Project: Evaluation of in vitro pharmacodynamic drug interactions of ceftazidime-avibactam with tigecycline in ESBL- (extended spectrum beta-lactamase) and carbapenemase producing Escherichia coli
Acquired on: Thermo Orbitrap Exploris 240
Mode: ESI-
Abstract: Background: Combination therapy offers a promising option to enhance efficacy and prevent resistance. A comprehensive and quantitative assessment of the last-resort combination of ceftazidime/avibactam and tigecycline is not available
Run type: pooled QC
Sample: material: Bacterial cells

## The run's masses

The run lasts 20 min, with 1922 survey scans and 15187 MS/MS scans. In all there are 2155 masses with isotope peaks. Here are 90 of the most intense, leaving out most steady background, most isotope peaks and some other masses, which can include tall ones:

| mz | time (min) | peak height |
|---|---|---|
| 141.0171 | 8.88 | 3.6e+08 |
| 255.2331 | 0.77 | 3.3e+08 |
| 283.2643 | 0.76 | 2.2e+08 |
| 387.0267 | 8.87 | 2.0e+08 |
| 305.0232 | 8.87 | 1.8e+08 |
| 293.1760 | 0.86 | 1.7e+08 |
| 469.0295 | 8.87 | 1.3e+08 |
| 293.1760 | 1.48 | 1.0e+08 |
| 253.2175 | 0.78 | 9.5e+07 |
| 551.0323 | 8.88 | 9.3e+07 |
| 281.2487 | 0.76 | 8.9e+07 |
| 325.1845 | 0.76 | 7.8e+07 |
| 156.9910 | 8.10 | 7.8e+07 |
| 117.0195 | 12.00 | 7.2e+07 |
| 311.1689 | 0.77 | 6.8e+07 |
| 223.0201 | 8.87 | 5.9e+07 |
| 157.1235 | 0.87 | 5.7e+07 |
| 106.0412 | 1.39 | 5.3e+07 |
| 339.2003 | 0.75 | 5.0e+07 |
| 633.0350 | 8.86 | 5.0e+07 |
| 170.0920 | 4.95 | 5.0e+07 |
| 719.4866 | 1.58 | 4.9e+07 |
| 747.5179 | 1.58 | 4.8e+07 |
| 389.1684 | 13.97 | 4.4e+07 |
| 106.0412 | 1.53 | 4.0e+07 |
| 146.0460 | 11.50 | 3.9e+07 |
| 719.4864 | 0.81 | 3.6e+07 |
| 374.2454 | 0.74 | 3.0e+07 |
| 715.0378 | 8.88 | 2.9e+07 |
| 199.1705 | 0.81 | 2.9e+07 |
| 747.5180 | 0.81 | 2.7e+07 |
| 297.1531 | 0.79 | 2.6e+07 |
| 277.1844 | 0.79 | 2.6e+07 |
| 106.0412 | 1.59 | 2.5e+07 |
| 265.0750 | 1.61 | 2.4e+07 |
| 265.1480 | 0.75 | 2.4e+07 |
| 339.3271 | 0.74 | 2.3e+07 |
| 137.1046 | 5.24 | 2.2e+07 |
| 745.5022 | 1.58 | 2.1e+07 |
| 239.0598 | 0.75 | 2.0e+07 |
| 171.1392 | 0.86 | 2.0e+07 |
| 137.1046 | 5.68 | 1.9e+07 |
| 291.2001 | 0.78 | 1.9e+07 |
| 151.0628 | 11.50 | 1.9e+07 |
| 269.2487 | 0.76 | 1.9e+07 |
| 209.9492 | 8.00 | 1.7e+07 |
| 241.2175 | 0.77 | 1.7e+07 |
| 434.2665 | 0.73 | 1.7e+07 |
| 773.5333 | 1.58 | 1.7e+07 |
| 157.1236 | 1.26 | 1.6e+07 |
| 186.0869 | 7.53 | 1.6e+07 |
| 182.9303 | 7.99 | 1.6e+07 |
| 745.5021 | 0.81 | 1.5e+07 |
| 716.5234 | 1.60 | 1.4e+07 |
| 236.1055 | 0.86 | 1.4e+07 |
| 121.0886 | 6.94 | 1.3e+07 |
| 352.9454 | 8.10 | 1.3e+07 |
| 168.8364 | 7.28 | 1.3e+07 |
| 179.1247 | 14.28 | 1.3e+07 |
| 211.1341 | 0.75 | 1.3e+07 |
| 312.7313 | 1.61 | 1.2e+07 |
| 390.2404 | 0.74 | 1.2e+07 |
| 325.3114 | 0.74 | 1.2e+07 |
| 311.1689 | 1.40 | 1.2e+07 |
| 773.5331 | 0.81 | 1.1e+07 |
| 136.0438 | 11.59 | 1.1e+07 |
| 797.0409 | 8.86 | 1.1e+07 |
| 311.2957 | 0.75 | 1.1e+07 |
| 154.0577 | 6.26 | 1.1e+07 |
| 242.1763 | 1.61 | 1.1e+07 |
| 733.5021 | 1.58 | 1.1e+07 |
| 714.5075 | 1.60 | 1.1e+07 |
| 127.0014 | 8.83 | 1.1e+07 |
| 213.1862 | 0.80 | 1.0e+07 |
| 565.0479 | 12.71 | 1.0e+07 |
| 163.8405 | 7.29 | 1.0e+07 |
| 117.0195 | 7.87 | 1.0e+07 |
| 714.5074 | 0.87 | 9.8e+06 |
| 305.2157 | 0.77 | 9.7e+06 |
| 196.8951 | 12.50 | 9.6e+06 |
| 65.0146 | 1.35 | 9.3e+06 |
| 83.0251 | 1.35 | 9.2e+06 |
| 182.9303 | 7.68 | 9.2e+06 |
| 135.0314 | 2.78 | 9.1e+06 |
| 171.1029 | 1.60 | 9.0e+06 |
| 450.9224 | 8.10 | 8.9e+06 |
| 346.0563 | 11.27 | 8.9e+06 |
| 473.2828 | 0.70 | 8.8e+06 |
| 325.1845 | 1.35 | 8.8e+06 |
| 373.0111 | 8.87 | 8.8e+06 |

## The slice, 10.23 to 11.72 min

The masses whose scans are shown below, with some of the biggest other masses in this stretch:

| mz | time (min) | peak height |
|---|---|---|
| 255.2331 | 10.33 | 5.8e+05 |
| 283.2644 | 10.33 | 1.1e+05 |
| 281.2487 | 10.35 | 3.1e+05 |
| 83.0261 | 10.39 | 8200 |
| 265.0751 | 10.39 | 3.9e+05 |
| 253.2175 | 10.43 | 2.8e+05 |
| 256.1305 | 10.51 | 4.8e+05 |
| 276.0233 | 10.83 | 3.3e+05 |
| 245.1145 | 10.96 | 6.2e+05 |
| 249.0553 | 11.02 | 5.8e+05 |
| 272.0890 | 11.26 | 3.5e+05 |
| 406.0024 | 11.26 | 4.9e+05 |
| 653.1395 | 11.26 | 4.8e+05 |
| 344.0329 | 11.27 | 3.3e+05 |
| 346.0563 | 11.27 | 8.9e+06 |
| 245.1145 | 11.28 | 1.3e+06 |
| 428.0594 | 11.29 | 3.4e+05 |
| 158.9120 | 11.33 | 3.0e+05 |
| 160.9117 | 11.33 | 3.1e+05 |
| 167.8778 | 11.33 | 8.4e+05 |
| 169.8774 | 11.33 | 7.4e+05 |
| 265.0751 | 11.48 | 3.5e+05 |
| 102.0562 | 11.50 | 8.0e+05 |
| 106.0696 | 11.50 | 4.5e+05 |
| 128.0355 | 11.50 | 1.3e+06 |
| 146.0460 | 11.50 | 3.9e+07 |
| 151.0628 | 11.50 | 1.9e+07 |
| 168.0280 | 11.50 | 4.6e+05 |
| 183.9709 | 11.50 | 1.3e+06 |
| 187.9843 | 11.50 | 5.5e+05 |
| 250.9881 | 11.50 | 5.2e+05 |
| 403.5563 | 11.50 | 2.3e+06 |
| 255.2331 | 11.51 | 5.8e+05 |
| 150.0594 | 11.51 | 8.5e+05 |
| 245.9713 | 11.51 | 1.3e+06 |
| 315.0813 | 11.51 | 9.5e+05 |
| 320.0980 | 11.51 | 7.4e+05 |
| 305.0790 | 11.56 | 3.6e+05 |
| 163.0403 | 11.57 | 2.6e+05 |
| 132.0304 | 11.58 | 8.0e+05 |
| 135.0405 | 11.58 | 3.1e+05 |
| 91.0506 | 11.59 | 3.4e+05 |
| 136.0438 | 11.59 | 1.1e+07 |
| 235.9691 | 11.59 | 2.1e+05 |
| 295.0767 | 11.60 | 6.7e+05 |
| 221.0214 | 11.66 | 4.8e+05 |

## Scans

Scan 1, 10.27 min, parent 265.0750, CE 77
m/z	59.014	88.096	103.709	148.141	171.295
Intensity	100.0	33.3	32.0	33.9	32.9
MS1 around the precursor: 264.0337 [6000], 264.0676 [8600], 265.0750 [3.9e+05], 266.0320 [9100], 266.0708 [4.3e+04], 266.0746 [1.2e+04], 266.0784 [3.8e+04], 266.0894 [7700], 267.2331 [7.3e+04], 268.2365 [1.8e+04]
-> Ion formula probably C10H17O6S-. This scan alone may not settle the call. Much of the strong signal is not assigned to this ion.

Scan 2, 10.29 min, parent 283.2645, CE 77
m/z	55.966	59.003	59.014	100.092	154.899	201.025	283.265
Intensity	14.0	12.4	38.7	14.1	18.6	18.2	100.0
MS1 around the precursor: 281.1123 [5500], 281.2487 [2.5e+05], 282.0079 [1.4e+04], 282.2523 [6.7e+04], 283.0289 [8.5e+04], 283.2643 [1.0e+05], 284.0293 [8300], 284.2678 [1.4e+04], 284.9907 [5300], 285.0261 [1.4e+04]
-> C18H35O2-; most likely C18H36O2 as [M-H]-. No structure assigned.

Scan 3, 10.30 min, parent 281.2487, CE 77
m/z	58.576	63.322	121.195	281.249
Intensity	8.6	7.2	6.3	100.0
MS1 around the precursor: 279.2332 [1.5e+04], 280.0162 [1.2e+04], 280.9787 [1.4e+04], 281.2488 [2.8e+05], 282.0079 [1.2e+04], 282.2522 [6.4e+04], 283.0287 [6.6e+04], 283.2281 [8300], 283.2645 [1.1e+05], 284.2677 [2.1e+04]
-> Ion formula probably C18H33O2-. This scan alone may not settle the call.

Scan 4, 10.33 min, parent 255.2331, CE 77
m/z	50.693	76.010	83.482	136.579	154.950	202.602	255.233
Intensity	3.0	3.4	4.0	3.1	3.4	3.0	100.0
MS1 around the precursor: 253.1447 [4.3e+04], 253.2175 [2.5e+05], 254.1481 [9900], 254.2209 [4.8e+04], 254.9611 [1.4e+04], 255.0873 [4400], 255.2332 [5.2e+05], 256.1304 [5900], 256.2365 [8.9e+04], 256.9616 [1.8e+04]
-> Composition C16H31O2-; not identified further. This scan alone may not settle the call.

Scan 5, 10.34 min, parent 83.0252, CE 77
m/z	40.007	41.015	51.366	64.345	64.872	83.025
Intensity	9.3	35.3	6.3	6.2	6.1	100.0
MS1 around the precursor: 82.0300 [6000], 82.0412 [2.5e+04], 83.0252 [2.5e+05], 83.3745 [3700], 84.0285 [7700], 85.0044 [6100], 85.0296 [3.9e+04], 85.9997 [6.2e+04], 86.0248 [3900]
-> C3H3N2O-; most likely C3H4N2O as [M-H]-. No structure assigned. Confidence 0.98.
Candidates for C3H4N2O [M-H]-, with the chance of each: N-cyanoacetamide, CC(=O)NC#N (45%); not listed (55%)

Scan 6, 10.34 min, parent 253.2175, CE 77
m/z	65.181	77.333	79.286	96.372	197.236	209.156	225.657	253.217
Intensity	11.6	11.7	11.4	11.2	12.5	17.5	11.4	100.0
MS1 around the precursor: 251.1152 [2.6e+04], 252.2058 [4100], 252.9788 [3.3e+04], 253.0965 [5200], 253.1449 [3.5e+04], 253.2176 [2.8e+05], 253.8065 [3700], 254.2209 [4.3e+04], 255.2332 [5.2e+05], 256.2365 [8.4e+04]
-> Composition C16H29O2-; not identified further. This scan alone may not settle the call.

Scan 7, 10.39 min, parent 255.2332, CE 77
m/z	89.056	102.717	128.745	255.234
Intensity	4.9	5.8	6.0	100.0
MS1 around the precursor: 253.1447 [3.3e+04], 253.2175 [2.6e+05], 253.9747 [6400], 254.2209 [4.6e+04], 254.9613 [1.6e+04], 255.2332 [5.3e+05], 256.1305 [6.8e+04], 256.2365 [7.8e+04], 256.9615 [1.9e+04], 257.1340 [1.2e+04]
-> Composition C16H31O2-; not identified further. This scan alone may not settle the call.

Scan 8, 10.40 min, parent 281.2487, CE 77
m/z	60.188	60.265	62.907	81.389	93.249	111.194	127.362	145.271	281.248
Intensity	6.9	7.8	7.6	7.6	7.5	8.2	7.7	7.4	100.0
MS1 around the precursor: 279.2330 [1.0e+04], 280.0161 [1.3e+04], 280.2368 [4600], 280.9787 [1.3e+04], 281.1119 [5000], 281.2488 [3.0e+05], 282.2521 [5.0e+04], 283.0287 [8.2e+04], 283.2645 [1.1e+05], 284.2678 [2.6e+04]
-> Ion formula probably C18H33O2-. This scan alone may not settle the call.

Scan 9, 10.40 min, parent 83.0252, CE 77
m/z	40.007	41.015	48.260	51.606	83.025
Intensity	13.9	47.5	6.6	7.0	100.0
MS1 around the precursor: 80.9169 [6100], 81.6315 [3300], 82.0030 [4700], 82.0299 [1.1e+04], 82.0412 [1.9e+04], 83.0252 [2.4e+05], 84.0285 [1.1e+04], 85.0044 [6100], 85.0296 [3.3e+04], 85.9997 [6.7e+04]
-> C3H3N2O-; most likely C3H4N2O as [M-H]-. No structure assigned. Confidence 0.98.
Candidates for C3H4N2O [M-H]-, with the chance of each: N-cyanoacetamide, CC(=O)NC#N (45%); not listed (55%)

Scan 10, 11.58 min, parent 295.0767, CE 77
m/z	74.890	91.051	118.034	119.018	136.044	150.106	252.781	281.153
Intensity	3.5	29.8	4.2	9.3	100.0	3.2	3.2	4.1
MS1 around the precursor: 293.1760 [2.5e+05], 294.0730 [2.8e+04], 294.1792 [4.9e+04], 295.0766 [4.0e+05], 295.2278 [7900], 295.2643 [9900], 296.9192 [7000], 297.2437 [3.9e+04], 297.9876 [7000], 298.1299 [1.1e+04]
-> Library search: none. Ranked ion formulas (unconfirmed): C13H15N2O4S-, score 0.16.

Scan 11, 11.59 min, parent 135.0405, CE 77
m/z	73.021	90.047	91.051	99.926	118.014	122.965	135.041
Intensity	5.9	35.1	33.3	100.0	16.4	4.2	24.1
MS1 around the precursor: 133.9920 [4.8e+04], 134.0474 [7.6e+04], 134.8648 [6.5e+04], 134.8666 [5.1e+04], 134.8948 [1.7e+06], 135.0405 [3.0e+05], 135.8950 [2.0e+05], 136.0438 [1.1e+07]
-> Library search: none. No confident formula. Neutral losses: CO2 to 91.051. The spectrum may be mixed.

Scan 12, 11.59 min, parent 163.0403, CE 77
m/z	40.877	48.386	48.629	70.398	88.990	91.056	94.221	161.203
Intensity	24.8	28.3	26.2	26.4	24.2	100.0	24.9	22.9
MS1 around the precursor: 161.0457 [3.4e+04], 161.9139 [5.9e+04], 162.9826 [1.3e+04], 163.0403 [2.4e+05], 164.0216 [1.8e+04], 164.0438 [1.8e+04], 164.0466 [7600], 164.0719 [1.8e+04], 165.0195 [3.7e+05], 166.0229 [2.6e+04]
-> C9H7O3-; most likely C9H8O3 as [M-H]-. No structure assigned. Much of the strong signal is not assigned to this ion.

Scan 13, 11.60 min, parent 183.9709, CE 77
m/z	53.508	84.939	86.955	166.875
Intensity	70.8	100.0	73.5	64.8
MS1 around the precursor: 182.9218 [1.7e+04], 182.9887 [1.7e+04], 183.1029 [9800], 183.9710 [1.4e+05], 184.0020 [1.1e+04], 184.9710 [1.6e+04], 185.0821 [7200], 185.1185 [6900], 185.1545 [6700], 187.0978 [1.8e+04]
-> Likely inorganic or metal-containing ion. This scan alone may not settle the call. Confidence 0.78.

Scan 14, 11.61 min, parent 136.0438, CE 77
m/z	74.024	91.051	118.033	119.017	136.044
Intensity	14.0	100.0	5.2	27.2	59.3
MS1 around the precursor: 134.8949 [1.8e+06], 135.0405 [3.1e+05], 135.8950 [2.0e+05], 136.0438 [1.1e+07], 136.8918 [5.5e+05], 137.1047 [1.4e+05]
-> Ion formula probably C4H10NO2S-.

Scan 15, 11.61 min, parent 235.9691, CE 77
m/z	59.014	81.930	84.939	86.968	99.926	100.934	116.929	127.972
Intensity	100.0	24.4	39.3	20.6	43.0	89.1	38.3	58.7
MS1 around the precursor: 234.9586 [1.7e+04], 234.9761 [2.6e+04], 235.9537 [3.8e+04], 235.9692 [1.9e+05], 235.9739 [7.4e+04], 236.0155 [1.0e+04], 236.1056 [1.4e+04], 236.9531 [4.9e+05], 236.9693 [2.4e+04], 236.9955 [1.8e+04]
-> Likely inorganic or metal-containing ion. Confidence 0.80.

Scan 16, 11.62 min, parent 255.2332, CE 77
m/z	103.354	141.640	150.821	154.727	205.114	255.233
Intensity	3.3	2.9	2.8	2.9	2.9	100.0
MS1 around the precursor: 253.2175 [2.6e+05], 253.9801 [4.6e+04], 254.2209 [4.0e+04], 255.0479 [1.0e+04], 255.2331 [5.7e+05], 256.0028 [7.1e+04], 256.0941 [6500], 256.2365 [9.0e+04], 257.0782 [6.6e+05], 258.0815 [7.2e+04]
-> Composition C16H31O2-; not identified further. This scan alone may not settle the call.

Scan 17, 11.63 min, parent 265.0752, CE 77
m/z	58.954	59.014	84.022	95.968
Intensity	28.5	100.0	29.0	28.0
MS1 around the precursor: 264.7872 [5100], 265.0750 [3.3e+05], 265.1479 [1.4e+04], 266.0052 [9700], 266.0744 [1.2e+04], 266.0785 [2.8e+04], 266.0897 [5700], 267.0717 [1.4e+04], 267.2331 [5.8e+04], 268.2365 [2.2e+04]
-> Ion formula probably C10H17O6S-. This scan alone may not settle the call. Confidence 0.78.
Peak formulas, by exact mass: 95.968 C4OS-•; 59.014 C2H3O2-

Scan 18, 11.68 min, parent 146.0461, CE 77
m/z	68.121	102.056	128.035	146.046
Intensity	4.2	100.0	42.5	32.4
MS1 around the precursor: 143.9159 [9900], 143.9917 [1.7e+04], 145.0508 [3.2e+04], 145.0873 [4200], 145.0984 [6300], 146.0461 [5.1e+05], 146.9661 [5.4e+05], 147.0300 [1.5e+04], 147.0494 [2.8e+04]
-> [M-H]- of C5H9NO4: glutamic acid, NC(CCC(=O)O)C(=O)O. Confidence 0.96. Likely class: Carboxylic acids and derivatives.
Candidates for C5H9NO4 [M-H]-, with the chance of each: glutamic acid, NC(CCC(=O)O)C(=O)O (96%); not listed (4%)
Peak formulas, by exact mass: 146.046 C5H8NO4- precursor; 128.035 C5H6NO3-; 102.056 C4H8NO2-

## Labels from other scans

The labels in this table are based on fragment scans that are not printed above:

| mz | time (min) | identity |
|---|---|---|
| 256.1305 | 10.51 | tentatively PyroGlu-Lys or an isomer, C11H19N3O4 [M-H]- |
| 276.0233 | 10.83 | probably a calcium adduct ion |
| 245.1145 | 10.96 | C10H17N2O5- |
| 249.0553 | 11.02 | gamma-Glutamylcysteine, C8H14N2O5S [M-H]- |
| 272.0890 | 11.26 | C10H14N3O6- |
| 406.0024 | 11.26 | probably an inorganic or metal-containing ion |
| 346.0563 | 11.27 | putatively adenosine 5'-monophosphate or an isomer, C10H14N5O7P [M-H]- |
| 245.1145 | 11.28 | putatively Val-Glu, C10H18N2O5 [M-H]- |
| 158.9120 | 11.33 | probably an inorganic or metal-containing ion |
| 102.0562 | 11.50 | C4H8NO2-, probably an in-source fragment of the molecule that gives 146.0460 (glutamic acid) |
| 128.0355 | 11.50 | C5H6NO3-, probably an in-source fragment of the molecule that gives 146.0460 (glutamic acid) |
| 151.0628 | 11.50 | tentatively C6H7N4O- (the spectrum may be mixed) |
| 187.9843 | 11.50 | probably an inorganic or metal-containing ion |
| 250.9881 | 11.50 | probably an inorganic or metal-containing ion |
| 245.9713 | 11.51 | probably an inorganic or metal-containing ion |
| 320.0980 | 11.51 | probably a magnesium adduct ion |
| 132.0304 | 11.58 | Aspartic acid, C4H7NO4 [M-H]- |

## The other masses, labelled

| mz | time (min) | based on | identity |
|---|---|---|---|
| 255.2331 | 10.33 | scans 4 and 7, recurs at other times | probably C16H31O2- (perhaps background, or a peak's tail) |
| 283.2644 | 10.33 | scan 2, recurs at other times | probably C18H36O2 [M-H]- (perhaps background, or a peak's tail) |
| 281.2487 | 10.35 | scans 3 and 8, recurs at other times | tentatively C18H33O2- (perhaps background, or a peak's tail) |
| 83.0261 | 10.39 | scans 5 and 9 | probably C3H4N2O [M-H]- |
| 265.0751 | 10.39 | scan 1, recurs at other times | tentatively C10H17O6S- (the spectrum may be mixed) (perhaps background, or a peak's tail) |
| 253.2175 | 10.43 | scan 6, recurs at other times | probably C16H29O2- (perhaps background, or a peak's tail) |
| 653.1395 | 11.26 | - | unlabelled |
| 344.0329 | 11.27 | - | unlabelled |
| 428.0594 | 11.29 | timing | probably [M-H+CH3COONa]- of the molecule that gives 346.0563 (putatively adenosine 5'-monophosphate or an isomer) |
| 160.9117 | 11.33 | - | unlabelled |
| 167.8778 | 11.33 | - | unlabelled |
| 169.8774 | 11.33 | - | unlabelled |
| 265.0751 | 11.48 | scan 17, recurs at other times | tentatively C10H17O6S- (perhaps background, or a peak's tail) |
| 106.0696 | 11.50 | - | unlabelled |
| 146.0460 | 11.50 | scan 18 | glutamic acid, C5H9NO4 [M-H]- |
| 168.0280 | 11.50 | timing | probably [M+Na-2H]- of the molecule that gives 146.0460 (glutamic acid) |
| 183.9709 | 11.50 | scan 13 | probably an inorganic or metal-containing ion |
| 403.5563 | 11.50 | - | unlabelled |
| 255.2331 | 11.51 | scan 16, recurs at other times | probably C16H31O2- (perhaps background, or a peak's tail) |
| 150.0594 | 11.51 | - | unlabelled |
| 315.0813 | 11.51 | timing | probably [2M+Na-2H]- of the molecule that gives 146.0460 (glutamic acid) |
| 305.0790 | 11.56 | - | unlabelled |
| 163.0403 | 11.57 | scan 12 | probably C9H8O3 [M-H]- (the spectrum may be mixed) |
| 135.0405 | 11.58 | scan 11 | unlabelled |
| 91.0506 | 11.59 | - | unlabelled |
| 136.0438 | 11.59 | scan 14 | tentatively C4H10NO2S- |
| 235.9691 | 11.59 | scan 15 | probably an inorganic or metal-containing ion |
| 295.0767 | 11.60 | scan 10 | unlabelled |
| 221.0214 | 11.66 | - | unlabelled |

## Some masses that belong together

- At 11.27 min, 2 masses probably come from one molecule, putatively adenosine 5'-monophosphate or an isomer (C10H14N5O7P): 346.0563 [M-H]- and 428.0594 [M-H+CH3COONa]-.
- At 11.50 min, 5 masses probably come from one molecule, glutamic acid (C5H9NO4): 146.0460 [M-H]-, 168.0280 [M+Na-2H]-, 315.0813 [2M+Na-2H]-, 102.0562 fragment and 128.0355 fragment.